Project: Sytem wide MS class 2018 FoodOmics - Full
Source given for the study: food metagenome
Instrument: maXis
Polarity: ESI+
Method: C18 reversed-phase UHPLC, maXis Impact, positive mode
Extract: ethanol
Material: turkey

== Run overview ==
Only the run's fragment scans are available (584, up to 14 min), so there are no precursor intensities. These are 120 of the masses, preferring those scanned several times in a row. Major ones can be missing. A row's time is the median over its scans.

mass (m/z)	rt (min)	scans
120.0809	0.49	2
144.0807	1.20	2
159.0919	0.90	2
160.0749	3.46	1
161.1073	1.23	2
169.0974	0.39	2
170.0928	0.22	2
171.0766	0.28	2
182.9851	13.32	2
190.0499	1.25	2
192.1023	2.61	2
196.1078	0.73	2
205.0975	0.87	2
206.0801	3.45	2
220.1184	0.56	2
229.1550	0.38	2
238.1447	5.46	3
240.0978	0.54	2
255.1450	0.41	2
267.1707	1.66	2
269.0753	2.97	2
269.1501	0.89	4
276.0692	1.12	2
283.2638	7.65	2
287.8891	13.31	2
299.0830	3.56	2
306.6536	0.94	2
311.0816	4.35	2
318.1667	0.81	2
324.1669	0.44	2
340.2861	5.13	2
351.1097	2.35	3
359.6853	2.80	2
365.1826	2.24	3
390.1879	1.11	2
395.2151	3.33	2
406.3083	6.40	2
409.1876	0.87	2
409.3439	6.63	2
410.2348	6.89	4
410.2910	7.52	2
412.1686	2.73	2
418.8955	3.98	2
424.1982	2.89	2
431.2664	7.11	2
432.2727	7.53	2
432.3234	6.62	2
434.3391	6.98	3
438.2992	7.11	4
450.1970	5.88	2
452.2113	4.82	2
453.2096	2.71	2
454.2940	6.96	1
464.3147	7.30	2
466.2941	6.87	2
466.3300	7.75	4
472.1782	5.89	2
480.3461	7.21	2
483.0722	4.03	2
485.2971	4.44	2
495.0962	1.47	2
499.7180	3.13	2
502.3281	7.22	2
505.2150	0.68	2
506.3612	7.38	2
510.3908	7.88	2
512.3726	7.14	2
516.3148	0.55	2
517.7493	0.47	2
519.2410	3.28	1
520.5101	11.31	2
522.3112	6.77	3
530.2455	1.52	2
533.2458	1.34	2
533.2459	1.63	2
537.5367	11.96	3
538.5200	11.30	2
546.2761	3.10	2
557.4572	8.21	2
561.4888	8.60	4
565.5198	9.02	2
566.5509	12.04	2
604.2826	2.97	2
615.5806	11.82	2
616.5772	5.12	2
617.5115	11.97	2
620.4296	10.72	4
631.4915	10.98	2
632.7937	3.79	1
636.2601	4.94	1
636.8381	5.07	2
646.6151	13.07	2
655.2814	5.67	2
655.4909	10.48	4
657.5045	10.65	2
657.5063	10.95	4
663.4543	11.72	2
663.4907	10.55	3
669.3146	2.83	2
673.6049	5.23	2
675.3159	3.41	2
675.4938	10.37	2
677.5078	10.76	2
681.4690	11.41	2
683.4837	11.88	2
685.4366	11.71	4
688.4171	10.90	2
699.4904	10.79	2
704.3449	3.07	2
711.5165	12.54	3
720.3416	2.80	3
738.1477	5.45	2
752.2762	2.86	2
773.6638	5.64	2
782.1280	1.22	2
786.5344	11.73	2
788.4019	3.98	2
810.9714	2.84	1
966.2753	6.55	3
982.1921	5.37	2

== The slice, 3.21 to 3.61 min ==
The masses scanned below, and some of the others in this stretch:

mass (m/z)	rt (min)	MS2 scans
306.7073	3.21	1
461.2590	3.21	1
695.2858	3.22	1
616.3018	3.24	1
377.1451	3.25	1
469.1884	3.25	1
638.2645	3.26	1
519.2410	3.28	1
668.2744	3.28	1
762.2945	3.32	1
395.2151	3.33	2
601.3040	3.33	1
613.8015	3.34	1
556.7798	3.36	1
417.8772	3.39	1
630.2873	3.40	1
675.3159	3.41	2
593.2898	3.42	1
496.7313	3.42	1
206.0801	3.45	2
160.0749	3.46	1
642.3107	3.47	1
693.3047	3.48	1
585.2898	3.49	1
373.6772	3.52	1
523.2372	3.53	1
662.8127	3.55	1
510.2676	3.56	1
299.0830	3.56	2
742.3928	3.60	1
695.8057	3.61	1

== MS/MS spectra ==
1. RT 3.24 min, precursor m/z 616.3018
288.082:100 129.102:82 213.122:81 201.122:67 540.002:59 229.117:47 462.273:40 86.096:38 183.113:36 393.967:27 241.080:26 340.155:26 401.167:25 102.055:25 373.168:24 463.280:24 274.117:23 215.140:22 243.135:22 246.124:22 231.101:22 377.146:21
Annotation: Low-mass fragments fit 102.055 C4H8NO2+, 86.096 C5H12N+. Possible markers: 86.096 (leucine or isoleucine immonium). No confident formula. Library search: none.

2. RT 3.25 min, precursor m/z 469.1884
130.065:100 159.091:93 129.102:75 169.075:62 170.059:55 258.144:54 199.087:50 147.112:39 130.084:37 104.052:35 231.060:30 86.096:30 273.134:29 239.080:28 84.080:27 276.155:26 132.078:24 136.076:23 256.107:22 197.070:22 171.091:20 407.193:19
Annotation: Low-mass fragments fit 159.091 C10H11N2+, 136.076 C8H10NO+, 130.065 C9H8N+, 86.096 C5H12N+, 84.080 C5H10N+. Possible markers: 159.091 (tryptophan immonium), 136.076 (tyrosine immonium), 130.065 (indole methylene). No confident formula. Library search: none.

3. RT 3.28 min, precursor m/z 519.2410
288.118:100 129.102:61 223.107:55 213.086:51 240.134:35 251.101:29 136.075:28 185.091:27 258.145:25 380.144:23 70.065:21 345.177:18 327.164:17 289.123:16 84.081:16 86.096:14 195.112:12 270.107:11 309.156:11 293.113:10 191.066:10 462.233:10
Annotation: Low-mass fragments fit 86.096 C5H12N+, 84.081 C5H10N+, 70.065 C4H8N+. Possible markers: 84.081 (lysine or pipecolate immonium), 70.065 (proline immonium). No confident formula. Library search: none.

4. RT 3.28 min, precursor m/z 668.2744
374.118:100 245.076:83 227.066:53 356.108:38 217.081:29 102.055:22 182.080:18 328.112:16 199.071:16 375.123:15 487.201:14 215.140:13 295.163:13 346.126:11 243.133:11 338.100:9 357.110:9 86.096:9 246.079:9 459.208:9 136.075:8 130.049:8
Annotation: C29H42N5O13+; most likely C29H41N5O13 as [M+H]+. No structure assigned.
Peaks:
m/z 86.096 C5H12N+
m/z 102.055 C4H8NO2+
m/z 130.049 C5H8NO3+
m/z 136.075 C8H10NO+
m/z 182.080 C7H10N4O2+•
m/z 199.071 C8H11N2O4+
m/z 215.140 C10H19N2O3+
m/z 217.081 C8H13N2O5+
m/z 227.066 C9H11N2O5+
m/z 346.126 C13H20N3O8+

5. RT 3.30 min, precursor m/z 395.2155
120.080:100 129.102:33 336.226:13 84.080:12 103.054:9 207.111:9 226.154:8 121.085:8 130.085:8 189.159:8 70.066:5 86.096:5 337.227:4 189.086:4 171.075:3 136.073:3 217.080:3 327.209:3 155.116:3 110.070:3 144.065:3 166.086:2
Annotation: Low-mass fragments fit 120.080 C8H10N+, 103.054 C8H7+, 84.080 C5H10N+, 70.066 C4H8N+. Possible markers: 120.080 (phenylalanine immonium). No confident formula. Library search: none.

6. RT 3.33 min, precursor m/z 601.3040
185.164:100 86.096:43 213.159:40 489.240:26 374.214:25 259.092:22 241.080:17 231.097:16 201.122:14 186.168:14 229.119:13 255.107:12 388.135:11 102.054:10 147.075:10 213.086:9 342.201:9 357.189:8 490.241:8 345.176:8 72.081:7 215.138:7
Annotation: Low-mass fragments fit 102.054 C4H8NO2+, 86.096 C5H12N+, 72.081 C4H10N+. Possible markers: 86.096 (leucine or isoleucine immonium). No confident formula. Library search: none.

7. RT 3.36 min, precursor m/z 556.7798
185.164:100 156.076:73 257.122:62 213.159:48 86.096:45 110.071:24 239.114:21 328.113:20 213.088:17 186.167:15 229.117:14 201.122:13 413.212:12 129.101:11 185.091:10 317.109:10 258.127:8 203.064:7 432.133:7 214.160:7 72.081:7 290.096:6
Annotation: Low-mass fragments fit 156.076 C6H10N3O2+, 86.096 C5H12N+, 72.081 C4H10N+. Possible markers: 86.096 (leucine or isoleucine immonium). No confident formula. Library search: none.

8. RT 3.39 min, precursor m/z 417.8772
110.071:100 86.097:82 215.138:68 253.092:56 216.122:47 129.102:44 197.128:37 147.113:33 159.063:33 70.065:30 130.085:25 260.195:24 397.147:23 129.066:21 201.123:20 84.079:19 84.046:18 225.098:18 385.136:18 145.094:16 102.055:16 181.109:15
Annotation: Low-mass fragments fit 129.066 C5H9N2O2+, 110.071 C5H8N3+, 102.055 C4H8NO2+, 86.097 C5H12N+, 70.065 C4H8N+. Possible markers: 110.071 (histidine immonium), 86.097 (leucine or isoleucine immonium), 70.065 (proline immonium). No confident formula. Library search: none.

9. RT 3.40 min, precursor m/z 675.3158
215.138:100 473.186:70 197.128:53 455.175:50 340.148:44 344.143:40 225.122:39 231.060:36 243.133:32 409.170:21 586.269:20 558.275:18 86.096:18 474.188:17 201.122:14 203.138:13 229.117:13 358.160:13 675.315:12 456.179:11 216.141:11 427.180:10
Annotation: C28H47N6O13+; most likely C28H46N6O13 as [M+H]+. No structure assigned.
Peaks:
m/z 86.096 C5H12N+
m/z 197.128 C10H17N2O2+
m/z 215.138 C10H19N2O3+
m/z 229.117 C8H15N5O3+•
m/z 231.060 C8H11N2O6+
m/z 586.269 C25H40N5O11+ (loss of C3H7NO2)
m/z 675.315 precursor

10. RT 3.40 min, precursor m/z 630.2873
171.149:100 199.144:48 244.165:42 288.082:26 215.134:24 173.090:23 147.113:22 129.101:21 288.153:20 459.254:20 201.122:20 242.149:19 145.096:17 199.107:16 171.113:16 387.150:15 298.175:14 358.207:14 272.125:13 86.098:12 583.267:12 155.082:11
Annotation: Low-mass fragments fit 155.082 C7H11N2O2+, 147.113 C6H15N2O2+, 145.096 C6H13N2O2+. No confident formula. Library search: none.

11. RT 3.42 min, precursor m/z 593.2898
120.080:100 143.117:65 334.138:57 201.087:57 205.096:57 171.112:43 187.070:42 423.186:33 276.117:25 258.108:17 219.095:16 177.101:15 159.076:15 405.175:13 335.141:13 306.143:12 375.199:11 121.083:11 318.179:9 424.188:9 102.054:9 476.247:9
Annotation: C27H41N6O9+; most likely C27H40N6O9 as [M+H]+. No structure assigned. Likely class: Polypeptides.
Peaks:
m/z 102.054 C4H8NO2+
m/z 120.080 C8H10N+
m/z 143.117 C7H15N2O+
m/z 159.076 C6H11N2O3+
m/z 171.112 C8H15N2O2+
m/z 177.101 C8H11N5+•
m/z 187.070 C5H9N5O3+•
m/z 201.087 C8H13N2O4+
m/z 258.108 C10H16N3O5+
m/z 276.117 C8H16N6O5+•
m/z 375.199 C14H27N6O6+
m/z 423.186 C19H27N4O7+

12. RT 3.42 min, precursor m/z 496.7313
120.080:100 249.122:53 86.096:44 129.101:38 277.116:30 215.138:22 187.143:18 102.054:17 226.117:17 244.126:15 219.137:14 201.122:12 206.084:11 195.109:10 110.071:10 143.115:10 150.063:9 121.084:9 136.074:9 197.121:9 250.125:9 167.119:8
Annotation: Low-mass fragments fit 120.080 C8H10N+, 86.096 C5H12N+. Possible markers: 120.080 (phenylalanine immonium), 86.096 (leucine or isoleucine immonium). No confident formula. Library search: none.

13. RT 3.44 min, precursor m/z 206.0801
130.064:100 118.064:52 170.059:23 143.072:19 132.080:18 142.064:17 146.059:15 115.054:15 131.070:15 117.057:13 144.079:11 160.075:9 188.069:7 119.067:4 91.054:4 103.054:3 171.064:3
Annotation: Likely Indolelactic acid, O=C(O)C(O)Cc1c[nH]c2ccccc12 (C11H11NO3, [M+H]+). Likely class: Indoles and derivatives.
Candidates for C11H11NO3 [M+H]+, with the chance of each:
Indolelactic acid, O=C(O)C(O)Cc1c[nH]c2ccccc12 90%
not listed 10%
Peaks:
m/z 115.054 C9H7+ (loss of C2H5NO3)
m/z 117.057 C8H7N+•
m/z 118.064 C8H8N+ from *c1c[nH]c2ccccc12
m/z 130.064 C9H8N+ indolylmethyl (quinolinium)
m/z 132.080 C9H10N+ from *Cc1c[nH]c2ccccc12
m/z 142.064 C10H8N+ (loss of CH2O2 + H2O)
m/z 146.059 C9H8NO+ (loss of C2H4O2)
m/z 160.075 C10H10NO+ (loss of CH2O2)

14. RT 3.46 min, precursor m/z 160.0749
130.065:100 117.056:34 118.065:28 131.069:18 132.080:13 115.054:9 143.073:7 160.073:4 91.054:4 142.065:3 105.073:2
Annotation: Likely Indole-3-acetaldehyde, O=CCc1c[nH]c2ccccc12 or a close isomer (C10H9NO, [M+H]+). Likely class: Indoles and derivatives.
Candidates for C10H9NO [M+H]+, with the chance of each:
Indole-3-acetaldehyde, O=CCc1c[nH]c2ccccc12 37%
not listed 63%
Peaks:
m/z 115.054 C9H7+ (loss of CH3NO)
m/z 118.065 C8H8N+ (loss of C2H2O)
m/z 130.065 C9H8N+ (loss of CH2O)
m/z 132.080 C9H10N+ (loss of CO)

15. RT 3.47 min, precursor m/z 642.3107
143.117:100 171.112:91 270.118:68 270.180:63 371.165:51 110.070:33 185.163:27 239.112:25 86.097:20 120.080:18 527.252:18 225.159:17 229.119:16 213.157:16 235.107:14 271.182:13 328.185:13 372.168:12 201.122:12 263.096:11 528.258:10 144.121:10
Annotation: Ion formula probably C30H45N5NaO9+. This ion alone may not settle the call.
Peaks:
m/z 86.097 C5H12N+
m/z 120.080 C8H10N+
m/z 143.117 C7H15N2O+
m/z 213.157 C9H22N2NaO2+
m/z 235.107 C12H15N2O3+
m/z 263.096 C6H16N4NaO6+
m/z 527.252 C27H35N4O7+

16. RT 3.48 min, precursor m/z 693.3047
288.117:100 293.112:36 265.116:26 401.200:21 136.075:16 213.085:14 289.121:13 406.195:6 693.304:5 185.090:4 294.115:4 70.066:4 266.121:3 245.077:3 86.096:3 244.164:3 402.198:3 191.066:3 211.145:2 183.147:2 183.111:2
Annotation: C31H45N6O12+; most likely C31H44N6O12 as [M+H]+. No structure assigned. Likely class: Polypeptides.
Peaks:
m/z 136.075 C8H10NO+
m/z 693.304 precursor

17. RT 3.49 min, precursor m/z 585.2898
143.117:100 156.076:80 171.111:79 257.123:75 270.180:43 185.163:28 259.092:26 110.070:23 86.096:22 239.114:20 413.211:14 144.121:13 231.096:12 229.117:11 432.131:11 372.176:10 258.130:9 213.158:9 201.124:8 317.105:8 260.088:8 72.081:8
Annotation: Low-mass fragments fit 86.096 C5H12N+, 72.081 C4H10N+. Possible markers: 86.096 (leucine or isoleucine immonium). No confident formula. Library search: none.

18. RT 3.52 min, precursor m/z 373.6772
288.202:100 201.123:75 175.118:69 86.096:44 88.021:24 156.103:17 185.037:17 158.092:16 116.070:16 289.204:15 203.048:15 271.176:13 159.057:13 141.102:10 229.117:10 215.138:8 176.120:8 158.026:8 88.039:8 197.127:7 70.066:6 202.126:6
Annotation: Low-mass fragments fit 158.092 C6H12N3O2+, 156.103 C8H14NO2+, 116.070 C5H10NO2+, 88.039 C3H6NO2+, 86.096 C5H12N+, 70.066 C4H8N+. Possible markers: 86.096 (leucine or isoleucine immonium). No confident formula. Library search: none.

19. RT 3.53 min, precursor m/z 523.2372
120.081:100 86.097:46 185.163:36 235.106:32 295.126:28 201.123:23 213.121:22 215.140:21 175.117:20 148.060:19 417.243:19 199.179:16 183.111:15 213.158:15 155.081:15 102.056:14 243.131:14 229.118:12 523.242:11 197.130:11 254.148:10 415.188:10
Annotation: Ion formula probably C24H35N4O9+. A better scan would help confirm this.
Peaks:
m/z 86.097 C5H12N+
m/z 120.081 C8H10N+
m/z 148.060 C5H10NO4+
m/z 155.081 C7H11N2O2+
m/z 197.130 C10H17N2O2+
m/z 201.123 C9H17N2O3+
m/z 215.140 C10H19N2O3+
m/z 229.118 C10H17N2O4+
m/z 243.131 C6H19N4O6+
m/z 415.188 C22H27N2O6+
m/z 523.242 precursor

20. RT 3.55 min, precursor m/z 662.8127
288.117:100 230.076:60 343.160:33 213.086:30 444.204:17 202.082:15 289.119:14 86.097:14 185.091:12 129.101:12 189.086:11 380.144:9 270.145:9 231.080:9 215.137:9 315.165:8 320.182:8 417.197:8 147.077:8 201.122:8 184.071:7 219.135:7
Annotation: Low-mass fragments fit 147.077 C5H11N2O3+, 86.097 C5H12N+. No confident formula. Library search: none.

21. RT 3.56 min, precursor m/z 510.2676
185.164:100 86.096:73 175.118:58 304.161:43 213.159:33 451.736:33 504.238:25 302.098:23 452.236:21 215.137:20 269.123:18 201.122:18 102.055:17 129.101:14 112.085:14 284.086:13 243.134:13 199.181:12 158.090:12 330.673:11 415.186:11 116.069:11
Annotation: Low-mass fragments fit 102.055 C4H8NO2+, 86.096 C5H12N+. Possible markers: 86.096 (leucine or isoleucine immonium). No confident formula. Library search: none.

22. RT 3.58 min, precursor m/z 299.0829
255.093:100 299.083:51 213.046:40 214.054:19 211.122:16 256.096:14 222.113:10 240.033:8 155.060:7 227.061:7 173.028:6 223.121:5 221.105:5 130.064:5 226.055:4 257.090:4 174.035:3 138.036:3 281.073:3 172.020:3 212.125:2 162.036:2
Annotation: Neutral losses: CO2 to 255.093. Formula candidates: C16H12FN2O3+, score 0.72. The first would be C16H11FN2O3 as [M+H]+. Assuming C16H12FN2O3+: fragments: 255.093 C15H12FN2O+, 213.046 C12H6FN2O+, 155.060 C10H7N2+, 130.064 C9H8N+. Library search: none.

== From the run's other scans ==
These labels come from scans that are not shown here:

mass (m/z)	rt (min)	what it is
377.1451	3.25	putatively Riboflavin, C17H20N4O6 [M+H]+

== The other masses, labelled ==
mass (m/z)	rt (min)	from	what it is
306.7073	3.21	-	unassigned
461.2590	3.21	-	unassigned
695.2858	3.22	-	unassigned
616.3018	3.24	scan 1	unassigned
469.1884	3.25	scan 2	unassigned
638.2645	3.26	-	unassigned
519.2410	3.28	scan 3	unassigned
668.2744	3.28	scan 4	probably C29H41N5O13 [M+H]+
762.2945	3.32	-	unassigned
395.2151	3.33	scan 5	unassigned
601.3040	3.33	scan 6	unassigned
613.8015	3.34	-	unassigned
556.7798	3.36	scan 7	unassigned
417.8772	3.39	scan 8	unassigned
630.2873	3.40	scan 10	unassigned
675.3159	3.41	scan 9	probably C28H46N6O13 [M+H]+
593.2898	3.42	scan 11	probably C27H40N6O9 [M+H]+
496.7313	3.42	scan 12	unassigned
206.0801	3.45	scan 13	likely Indolelactic acid, C11H11NO3 [M+H]+
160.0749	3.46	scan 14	likely Indole-3-acetaldehyde or an isomer, C10H9NO [M+H]+
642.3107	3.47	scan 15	tentatively C30H45N5NaO9+
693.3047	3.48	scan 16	probably C31H44N6O12 [M+H]+
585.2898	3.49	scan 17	unassigned
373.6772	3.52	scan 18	unassigned
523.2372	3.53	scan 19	tentatively C24H35N4O9+
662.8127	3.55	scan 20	unassigned
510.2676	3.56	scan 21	unassigned
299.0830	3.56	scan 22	unassigned
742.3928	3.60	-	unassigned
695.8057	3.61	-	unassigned